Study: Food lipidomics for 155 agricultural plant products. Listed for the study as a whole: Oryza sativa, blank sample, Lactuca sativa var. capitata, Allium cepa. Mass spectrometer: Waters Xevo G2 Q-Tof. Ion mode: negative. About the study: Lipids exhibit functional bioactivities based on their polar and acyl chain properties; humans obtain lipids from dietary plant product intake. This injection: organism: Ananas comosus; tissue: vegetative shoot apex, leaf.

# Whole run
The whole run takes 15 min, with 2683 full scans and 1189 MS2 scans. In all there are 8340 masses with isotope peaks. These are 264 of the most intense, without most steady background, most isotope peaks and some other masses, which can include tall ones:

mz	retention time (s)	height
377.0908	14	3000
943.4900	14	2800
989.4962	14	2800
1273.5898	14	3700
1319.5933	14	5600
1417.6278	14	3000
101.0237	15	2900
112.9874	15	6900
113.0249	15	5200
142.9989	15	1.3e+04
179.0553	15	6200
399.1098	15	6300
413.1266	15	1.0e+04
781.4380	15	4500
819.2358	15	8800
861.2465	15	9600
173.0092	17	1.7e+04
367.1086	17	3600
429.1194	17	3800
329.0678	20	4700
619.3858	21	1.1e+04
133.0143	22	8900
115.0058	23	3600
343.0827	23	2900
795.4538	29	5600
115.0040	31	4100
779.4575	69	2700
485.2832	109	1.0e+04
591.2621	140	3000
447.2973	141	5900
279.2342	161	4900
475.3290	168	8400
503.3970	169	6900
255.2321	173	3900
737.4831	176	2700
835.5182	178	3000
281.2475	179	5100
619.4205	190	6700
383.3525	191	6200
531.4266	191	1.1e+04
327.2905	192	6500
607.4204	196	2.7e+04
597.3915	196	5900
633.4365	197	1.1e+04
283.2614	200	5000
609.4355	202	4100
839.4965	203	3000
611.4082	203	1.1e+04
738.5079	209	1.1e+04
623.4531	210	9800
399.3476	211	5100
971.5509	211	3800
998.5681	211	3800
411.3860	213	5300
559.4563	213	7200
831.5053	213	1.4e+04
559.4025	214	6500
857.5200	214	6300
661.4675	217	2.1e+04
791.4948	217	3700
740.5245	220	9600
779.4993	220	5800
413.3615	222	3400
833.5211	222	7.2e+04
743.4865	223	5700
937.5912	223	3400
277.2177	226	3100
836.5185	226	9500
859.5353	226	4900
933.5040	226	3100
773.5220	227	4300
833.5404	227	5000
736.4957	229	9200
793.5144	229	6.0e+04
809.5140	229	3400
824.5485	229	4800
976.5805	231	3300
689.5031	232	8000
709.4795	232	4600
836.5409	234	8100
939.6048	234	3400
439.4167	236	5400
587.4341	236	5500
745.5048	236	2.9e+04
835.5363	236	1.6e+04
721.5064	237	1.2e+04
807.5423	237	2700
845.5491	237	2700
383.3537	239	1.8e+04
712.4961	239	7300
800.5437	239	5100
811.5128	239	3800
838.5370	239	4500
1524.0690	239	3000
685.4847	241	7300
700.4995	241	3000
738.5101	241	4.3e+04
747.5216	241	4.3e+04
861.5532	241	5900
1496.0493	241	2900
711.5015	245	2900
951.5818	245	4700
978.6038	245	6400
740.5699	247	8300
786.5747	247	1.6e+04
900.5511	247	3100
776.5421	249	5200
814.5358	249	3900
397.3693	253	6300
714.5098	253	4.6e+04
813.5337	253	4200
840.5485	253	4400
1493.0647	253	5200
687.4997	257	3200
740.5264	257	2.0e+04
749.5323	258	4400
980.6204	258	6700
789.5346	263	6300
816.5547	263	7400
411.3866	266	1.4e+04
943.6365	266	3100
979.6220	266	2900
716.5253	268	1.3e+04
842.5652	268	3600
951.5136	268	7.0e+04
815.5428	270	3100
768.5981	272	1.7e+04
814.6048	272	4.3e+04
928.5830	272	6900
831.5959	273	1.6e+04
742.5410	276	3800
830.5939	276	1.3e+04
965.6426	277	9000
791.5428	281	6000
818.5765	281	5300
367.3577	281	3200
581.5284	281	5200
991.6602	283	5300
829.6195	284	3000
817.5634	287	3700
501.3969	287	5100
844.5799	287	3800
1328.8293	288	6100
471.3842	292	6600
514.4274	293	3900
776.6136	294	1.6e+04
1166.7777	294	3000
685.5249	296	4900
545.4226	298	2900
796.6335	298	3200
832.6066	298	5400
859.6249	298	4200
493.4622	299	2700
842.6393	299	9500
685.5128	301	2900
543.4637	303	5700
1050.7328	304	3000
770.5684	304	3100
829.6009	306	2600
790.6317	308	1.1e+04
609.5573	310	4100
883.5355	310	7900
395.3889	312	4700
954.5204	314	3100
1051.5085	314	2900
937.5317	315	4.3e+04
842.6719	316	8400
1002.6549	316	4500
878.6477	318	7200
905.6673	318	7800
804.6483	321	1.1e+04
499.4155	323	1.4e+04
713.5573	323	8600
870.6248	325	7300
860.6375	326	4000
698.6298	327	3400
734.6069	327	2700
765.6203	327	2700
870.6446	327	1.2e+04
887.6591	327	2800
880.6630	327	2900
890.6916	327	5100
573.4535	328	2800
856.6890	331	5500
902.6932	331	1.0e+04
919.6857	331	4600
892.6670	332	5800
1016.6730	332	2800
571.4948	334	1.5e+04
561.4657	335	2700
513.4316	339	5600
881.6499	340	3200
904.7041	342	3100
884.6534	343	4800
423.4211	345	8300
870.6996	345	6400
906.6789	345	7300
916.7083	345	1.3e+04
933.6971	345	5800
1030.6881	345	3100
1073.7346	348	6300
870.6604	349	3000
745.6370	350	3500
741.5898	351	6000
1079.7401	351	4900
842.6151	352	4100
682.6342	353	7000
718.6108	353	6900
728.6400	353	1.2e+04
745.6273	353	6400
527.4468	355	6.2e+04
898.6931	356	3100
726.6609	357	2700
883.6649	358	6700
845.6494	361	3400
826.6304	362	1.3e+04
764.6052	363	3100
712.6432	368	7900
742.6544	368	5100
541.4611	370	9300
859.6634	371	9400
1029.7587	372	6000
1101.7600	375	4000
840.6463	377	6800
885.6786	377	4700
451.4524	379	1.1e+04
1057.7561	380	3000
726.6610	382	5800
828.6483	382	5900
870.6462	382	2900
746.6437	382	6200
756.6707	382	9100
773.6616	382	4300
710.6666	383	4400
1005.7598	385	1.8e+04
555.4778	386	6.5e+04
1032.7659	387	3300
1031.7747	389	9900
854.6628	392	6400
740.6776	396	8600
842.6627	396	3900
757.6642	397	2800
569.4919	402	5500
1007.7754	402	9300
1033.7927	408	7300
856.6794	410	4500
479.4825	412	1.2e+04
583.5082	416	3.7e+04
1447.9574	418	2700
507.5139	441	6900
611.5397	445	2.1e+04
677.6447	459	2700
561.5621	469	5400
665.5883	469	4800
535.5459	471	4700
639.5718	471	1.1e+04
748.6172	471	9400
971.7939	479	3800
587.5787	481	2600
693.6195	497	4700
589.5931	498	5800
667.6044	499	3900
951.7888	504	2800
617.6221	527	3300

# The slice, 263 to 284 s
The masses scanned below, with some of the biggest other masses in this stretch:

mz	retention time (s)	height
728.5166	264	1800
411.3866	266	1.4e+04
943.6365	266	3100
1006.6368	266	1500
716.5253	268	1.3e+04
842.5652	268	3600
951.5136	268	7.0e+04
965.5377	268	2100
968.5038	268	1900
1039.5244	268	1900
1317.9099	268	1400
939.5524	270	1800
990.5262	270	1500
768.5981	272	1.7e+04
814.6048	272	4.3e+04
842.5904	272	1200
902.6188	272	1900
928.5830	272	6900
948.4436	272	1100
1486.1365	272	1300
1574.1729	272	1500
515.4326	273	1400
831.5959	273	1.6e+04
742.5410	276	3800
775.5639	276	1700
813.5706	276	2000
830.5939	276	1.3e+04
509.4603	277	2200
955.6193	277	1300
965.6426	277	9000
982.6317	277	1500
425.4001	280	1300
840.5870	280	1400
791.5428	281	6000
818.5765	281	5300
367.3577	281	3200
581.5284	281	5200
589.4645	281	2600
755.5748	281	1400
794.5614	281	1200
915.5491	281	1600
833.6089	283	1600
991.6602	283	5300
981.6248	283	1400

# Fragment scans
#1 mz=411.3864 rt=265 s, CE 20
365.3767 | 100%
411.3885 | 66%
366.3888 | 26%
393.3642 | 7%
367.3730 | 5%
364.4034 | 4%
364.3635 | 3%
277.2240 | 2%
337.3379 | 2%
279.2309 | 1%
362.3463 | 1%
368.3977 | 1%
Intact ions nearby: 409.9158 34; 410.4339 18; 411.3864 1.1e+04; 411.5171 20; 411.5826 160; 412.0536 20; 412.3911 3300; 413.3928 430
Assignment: Composition C26H51O3-; not identified further. (p = 1.00). Likely class: Fatty Acyls.
Assigned peaks: 365.3767 C25H49O- loss of CH2O2; 411.3885 precursor

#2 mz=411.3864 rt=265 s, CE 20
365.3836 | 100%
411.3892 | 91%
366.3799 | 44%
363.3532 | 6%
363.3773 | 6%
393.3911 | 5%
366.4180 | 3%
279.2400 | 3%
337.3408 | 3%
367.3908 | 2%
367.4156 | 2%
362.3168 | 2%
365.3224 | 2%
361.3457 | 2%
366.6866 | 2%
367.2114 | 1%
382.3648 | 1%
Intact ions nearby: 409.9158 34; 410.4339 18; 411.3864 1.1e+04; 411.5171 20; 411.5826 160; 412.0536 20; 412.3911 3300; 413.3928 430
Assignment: Composition C26H51O3-; not identified further. This scan alone may not settle the call.

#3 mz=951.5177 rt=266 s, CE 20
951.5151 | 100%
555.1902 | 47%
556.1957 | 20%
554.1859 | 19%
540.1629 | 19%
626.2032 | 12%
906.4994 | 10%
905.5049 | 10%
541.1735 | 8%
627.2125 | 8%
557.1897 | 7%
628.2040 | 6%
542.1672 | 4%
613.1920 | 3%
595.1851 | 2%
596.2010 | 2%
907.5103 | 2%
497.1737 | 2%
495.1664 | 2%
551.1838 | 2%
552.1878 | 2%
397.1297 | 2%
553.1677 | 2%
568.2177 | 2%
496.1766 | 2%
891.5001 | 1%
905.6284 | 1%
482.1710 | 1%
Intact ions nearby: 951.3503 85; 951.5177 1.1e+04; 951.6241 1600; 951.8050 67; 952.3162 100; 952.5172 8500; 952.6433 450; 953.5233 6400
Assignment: Losses from the precursor: CH3NO to 906.4994, CH2O2 to 905.5049. Formula: undetermined. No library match.

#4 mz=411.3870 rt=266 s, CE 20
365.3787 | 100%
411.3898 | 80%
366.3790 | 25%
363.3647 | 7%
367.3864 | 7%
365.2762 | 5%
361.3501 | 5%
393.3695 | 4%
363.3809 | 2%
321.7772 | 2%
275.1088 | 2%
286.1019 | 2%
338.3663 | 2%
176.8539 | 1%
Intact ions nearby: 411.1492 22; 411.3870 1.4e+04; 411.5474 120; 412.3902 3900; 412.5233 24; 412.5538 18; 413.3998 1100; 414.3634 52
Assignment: Neutral formula C26H52O3 ([M-H]-); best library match 2-Hydroxycerotic acid, SMILES CCCCCCCCCCCCCCCCCCCCCCCCC(O)C(=O)O. The spectrum does not place double bonds or branches. (Fatty Acyls).
Assigned peaks: 363.3647 C25H47O- loss of CH4O2; 365.3787 C25H49O- loss of CH2O2; 411.3898 precursor

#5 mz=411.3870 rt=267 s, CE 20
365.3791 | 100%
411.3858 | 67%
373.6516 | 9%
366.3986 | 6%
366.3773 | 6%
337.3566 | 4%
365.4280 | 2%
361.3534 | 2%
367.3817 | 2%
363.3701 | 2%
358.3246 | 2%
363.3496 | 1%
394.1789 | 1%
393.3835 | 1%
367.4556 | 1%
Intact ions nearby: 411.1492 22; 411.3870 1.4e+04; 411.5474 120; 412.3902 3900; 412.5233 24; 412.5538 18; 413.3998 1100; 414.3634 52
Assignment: Composition C26H51O3-; not identified further. (p = 0.98). Likely class: Fatty Acyls. This scan alone may not settle the call.
Assigned peaks: 365.3791 C25H49O- loss of CH2O2; 411.3858 precursor

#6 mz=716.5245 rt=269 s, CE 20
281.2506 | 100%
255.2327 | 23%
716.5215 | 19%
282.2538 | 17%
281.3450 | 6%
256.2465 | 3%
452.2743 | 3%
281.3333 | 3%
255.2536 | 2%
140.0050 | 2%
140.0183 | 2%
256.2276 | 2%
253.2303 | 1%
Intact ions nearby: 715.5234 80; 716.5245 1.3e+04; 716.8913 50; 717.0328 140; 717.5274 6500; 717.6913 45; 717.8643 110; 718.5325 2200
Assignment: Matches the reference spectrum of PE 16:0_18:1: C39H76NO8P, ion [M-H]-. Chain lengths come from the fragments; sn-positions and double-bond positions are open. Class: phosphatidylethanolamine.
Assigned peaks: 255.2327 C16H31O2-; 281.2506 C18H33O2-; 716.5215 precursor

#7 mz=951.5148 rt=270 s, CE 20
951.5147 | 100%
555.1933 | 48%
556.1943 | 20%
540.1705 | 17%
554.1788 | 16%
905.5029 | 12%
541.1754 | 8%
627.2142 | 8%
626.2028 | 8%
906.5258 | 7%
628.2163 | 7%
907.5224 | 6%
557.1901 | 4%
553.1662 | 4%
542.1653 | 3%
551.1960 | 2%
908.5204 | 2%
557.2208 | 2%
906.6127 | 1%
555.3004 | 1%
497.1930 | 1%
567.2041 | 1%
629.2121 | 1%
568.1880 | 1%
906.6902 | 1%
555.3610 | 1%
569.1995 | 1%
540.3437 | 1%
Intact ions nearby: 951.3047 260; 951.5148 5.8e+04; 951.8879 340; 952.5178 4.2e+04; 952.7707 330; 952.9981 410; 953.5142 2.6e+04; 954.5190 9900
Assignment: Losses from the precursor: CO2 to 907.5224, CH2O2 to 905.5029. Formula: undetermined. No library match.

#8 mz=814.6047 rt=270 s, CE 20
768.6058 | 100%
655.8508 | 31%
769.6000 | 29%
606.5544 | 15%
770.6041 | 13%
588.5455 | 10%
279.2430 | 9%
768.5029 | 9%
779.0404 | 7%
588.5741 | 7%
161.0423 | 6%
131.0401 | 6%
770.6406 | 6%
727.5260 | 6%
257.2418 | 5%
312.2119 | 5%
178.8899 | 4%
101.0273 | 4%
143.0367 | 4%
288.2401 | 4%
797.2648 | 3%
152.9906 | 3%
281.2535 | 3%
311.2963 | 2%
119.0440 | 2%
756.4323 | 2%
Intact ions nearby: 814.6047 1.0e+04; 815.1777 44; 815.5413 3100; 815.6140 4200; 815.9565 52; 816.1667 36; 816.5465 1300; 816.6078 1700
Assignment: Composition C45H84NO11-; not identified further. (p = 0.94).
Assigned peaks: 588.5741 C39H74NO2-; 768.6058 C44H82NO9- loss of CH2O2

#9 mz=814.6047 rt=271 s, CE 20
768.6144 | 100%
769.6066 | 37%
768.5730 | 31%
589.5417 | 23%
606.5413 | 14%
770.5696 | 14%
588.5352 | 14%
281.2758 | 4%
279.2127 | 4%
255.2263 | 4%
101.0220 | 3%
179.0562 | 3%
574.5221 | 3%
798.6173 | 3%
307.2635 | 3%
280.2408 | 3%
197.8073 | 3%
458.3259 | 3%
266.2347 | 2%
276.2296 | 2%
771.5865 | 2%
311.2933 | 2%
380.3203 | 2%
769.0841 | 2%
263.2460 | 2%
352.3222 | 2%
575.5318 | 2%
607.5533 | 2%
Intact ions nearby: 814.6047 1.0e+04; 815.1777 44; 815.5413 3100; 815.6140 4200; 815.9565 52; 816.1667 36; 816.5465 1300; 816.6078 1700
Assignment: Ion formula probably C45H84NO11-. (p = 0.58).
Assigned peaks: 588.5352 C38H70NO3-

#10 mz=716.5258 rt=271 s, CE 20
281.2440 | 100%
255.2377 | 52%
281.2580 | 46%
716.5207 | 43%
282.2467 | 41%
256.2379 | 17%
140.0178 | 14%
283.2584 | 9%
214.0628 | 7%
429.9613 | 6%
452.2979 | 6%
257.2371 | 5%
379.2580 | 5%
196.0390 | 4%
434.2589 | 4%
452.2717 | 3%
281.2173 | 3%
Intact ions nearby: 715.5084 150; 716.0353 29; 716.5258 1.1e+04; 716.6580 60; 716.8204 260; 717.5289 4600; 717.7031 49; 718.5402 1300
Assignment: Composition C39H75NO8P-; not identified further. This scan alone may not settle the call. Much of the strong signal is not assigned to this ion.

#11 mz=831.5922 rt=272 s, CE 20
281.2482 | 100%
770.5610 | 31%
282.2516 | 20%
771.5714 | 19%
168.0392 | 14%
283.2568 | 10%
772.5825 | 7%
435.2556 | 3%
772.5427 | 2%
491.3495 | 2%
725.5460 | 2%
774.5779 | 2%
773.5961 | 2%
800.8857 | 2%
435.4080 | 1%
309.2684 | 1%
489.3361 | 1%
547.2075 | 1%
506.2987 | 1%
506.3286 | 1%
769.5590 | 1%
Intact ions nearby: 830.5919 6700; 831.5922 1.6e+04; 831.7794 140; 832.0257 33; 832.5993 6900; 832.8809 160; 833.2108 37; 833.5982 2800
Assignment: Probably PC 36:2, C44H84NO8P, as [M+HCOO]-. The selected precursor is its M+1 isotope peak. (p = 0.85)

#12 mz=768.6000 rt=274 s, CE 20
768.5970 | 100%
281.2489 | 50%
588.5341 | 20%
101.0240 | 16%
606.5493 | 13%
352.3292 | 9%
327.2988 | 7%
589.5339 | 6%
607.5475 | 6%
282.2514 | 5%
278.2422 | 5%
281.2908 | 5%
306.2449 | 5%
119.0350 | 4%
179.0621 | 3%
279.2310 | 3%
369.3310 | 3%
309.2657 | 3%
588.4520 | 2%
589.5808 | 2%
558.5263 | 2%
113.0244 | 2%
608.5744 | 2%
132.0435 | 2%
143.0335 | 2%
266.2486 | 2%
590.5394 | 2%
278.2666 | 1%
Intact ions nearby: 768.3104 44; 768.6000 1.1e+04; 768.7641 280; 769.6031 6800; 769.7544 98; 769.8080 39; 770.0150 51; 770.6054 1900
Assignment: Probably HexCer 38:2;O3, C44H83NO9, as [M-H]-. (p = 0.84).
Assigned peaks: 101.0240 C4H5O3-; 113.0244 C5H5O3-; 119.0350 C4H7O4-; 279.2310 C18H31O2-; 281.2489 C18H33O2-; 306.2449 C19H32NO2-; 558.5263 C37H68NO2-; 588.4520 C32H62NO8- loss of C12H20O; 588.5341 C38H70NO3- loss of C6H12O6; 589.5339 C42H69O-; 606.5493 C38H72NO4- loss of C6H10O5; 607.5475 C42H71O2-; 608.5744 C42H74NO-; 768.5970 precursor

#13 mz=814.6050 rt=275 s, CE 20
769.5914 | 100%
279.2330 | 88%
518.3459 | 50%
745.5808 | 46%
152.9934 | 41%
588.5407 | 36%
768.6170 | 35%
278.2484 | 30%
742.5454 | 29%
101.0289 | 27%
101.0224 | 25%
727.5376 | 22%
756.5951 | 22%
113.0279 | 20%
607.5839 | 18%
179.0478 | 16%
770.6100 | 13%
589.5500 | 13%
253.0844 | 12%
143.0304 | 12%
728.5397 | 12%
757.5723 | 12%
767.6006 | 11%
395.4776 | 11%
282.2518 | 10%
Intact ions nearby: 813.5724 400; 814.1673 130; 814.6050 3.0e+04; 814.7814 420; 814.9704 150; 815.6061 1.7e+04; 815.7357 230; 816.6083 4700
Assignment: Comes out with scan 12, and the two masses fit one molecule, C44H83NO9, as [M-H]- there and [M+HCOO]- here. So this ion is probably C45H84NO11-.
Assigned peaks: 278.2484 C18H32NO-; 279.2330 C18H31O2-; 588.5407 C38H70NO3-; 607.5839 C43H75O-; 727.5376 C41H75O10- loss of C4H9NO; 742.5454 C41H76NO10- loss of C4H8O; 745.5808 C42H81O10- loss of C3H3NO; 756.5951 C43H82NO9- loss of C2H2O2; 769.5914 C44H81O10- loss of CH3NO; 770.6100 C44H84NO9- loss of CO2

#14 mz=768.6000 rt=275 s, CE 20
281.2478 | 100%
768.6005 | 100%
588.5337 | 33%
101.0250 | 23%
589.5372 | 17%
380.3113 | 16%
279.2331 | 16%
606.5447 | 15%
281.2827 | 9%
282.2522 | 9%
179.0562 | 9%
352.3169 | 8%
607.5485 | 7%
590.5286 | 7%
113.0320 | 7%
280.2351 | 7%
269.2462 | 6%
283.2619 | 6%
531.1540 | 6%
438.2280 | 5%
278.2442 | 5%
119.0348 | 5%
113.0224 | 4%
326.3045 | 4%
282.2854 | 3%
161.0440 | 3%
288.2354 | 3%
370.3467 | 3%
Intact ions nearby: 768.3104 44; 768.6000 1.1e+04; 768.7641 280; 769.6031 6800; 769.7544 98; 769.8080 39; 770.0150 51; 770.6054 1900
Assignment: Losses from the precursor: C6H10O5 to 606.5447, C6H12O6 to 588.5337. Formula: undetermined. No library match.

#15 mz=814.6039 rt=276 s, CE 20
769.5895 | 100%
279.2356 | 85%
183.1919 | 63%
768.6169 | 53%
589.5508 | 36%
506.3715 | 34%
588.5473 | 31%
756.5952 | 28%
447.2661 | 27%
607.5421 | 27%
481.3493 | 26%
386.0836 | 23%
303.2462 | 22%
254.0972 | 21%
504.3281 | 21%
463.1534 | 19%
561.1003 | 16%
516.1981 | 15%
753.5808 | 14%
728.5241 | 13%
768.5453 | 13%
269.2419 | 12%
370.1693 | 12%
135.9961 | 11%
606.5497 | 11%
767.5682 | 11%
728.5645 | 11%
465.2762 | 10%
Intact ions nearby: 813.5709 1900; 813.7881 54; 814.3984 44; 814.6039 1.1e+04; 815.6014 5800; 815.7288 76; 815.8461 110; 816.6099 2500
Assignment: Appears at about the same time as scan 12, and the two masses fit one molecule, C44H83NO9, as [M-H]- there and [M+HCOO]- here. The ion is then C45H84NO11-.
Assigned peaks: 254.0972 C19H12N-; 279.2356 C18H31O2-; 447.2661 C33H35O-; 506.3715 C26H52NO8-; 588.5473 C42H70N-; 606.5497 C38H72NO4-; 607.5421 C42H71O2-; 728.5645 C41H78NO9- loss of C4H6O2; 756.5952 C43H82NO9- loss of C2H2O2; 767.5682 C44H79O10- loss of CH5NO; 769.5895 C44H81O10- loss of CH3NO

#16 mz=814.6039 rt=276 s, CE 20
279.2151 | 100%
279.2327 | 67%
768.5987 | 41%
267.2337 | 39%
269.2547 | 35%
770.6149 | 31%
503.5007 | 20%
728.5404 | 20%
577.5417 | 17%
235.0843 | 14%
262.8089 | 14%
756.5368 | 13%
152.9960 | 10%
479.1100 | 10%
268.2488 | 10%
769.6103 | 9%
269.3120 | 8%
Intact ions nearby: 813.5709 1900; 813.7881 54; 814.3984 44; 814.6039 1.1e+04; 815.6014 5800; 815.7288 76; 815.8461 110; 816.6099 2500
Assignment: Comes out with scan 12, and the two masses fit one molecule, C44H83NO9, as [M-H]- there and [M+HCOO]- here. So this ion is probably C45H84NO11-.
Assigned peaks: 235.0843 C9H15O7-; 267.2337 C17H31O2-; 279.2327 C18H31O2-; 768.5987 C44H82NO9- loss of CH2O2; 770.6149 C44H84NO9- loss of CO2

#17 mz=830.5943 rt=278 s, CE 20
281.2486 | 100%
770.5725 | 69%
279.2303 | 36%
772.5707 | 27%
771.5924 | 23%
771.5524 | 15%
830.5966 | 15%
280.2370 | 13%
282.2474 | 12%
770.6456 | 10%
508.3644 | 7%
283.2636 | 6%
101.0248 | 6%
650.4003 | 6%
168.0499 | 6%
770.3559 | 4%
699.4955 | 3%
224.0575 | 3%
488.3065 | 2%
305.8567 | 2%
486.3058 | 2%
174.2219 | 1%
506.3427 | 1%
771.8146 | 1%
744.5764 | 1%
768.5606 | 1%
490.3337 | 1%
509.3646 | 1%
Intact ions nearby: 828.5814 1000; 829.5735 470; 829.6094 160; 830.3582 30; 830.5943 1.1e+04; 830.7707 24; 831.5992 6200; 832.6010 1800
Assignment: phosphatidylcholine; PC 18:1_18:1; C44H84NO8P; [M+HCOO]-. Double-bond positions are not determined.
Assigned peaks: 101.0248 C4H5O3-; 281.2486 C18H33O2-; 283.2636 C18H35O2-; 508.3644 C29H50NO6-; 650.4003 C32H61NO10P- loss of C13H24; 770.5725 C43H81NO8P- loss of C2H4O2; 771.5524 C43H80O9P- loss of C2H5NO; 771.5924 C44H84O8P- loss of CHNO2; 830.5966 precursor

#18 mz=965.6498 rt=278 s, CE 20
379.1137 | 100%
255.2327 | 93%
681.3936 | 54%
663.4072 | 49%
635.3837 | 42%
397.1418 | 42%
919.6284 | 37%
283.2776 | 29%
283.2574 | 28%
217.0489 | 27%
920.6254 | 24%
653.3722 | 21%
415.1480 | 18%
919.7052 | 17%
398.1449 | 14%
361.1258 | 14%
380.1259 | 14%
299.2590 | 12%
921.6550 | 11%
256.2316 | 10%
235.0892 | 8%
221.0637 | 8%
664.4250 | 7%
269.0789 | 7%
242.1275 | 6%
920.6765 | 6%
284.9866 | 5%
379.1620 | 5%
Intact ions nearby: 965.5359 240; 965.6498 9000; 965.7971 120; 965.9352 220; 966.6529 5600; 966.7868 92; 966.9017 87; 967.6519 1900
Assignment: Losses from the precursor: CO2 to 921.6550, CH3NO to 920.6254. Formula: undetermined. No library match.

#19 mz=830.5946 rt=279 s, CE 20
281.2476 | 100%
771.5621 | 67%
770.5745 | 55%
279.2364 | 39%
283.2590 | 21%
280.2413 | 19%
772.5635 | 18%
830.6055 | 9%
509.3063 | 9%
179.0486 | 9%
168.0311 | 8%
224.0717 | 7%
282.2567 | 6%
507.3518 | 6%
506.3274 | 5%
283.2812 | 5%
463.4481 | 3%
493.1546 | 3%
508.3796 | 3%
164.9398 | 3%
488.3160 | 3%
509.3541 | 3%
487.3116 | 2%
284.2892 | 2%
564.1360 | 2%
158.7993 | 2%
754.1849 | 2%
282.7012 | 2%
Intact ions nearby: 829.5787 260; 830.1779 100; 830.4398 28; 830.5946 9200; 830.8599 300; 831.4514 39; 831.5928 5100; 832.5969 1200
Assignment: Lipid: PC 18:1_18:1 (C44H84NO8P, [M+HCOO]-). Chain lengths come from the fragments; sn-positions and double-bond positions are open.
Assigned peaks: 168.0311 C7H6NO4-; 179.0486 C6H12O4P-; 281.2476 C18H33O2-; 506.3274 C25H49NO7P-; 770.5745 C43H81NO8P- loss of C2H4O2; 771.5621 C43H80O9P- loss of C2H5NO

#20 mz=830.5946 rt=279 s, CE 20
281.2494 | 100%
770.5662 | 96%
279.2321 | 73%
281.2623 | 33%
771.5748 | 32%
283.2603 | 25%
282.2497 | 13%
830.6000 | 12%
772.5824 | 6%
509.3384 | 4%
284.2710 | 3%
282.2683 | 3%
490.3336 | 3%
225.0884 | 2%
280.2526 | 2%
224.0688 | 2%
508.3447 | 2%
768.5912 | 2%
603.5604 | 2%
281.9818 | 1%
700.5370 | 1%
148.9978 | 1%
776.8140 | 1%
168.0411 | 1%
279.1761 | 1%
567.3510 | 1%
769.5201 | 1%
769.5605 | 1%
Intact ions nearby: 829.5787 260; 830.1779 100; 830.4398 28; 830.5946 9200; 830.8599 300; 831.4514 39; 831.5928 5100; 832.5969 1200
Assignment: PC 18:1_18:1, C44H84NO8P, [M+HCOO]-; phosphatidylcholine by its class-specific fragments.
Assigned peaks: 279.2321 C18H31O2-; 281.2494 C18H33O2-; 770.5662 C43H81NO8P- loss of C2H4O2; 772.5824 C43H83NO8P- loss of C2H2O2; 830.6000 precursor

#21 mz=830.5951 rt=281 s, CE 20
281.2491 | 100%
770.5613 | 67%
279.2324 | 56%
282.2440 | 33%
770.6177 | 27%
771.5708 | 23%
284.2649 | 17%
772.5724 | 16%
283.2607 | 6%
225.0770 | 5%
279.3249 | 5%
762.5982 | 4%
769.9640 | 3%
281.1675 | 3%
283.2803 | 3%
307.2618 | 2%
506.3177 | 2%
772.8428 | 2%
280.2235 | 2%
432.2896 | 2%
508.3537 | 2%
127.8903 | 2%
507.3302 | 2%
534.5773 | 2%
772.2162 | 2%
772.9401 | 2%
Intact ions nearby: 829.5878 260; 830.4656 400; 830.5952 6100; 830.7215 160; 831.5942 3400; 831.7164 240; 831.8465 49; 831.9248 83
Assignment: Tentatively the lipid PC 36:2 (C44H84NO8P, [M+HCOO]-). (p = 0.65).
Assigned peaks: 225.0770 C11H13O5-; 279.2324 C18H31O2-; 281.2491 C18H33O2-; 282.2440 C17H32NO2-

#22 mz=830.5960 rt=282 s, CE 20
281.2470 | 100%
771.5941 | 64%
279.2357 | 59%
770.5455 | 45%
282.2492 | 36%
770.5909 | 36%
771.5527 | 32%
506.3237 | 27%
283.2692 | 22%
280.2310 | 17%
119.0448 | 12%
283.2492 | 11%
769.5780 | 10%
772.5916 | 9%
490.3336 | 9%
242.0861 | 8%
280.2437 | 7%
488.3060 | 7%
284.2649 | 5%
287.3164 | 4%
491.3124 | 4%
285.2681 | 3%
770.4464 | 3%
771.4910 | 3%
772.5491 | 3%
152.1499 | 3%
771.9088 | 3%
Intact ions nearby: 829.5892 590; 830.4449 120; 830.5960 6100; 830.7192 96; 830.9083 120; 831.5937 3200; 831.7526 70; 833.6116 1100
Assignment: Probably PC 36:2, C44H84NO8P, as [M+HCOO]-. (p = 0.74).
Assigned peaks: 279.2357 C18H31O2-; 280.2310 C17H30NO2-; 281.2470 C18H33O2-; 490.3336 C25H49NO6P-; 506.3237 C25H49NO7P-; 771.5527 C43H80O9P- loss of C2H5NO

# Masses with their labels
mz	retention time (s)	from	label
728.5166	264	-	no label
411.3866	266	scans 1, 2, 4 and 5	putatively 2-Hydroxycerotic acid or an isomer, C26H52O3 [M-H]-
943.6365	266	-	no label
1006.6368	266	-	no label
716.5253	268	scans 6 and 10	putatively PE 16:0_18:1, C39H76NO8P [M-H]-
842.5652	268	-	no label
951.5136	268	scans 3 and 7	no label
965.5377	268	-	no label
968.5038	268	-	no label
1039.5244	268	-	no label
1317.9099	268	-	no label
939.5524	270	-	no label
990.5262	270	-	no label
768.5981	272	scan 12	likely HexCer 38:2;O3, C44H83NO9 [M-H]-
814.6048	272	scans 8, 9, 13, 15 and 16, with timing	probably [M+HCOO]- of the molecule that gives 768.5981 (likely HexCer 38:2;O3)
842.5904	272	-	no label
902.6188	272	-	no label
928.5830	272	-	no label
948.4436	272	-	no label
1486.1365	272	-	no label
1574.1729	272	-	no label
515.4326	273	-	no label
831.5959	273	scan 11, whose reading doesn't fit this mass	no label
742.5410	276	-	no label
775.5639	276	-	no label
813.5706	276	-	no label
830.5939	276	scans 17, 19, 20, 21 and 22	PC 18:1_18:1, C44H84NO8P [M+HCOO]-
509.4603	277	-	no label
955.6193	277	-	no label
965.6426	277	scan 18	no label
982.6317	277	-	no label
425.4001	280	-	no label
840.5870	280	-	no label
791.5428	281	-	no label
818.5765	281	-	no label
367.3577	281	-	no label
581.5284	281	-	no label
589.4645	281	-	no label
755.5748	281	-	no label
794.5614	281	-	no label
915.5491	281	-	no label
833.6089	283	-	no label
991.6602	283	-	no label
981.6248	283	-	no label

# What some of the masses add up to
- At 272 s, 2 masses probably come from one molecule, likely HexCer 38:2;O3 (C44H83NO9): 768.5981 [M-H]- and 814.6048 [M+HCOO]-.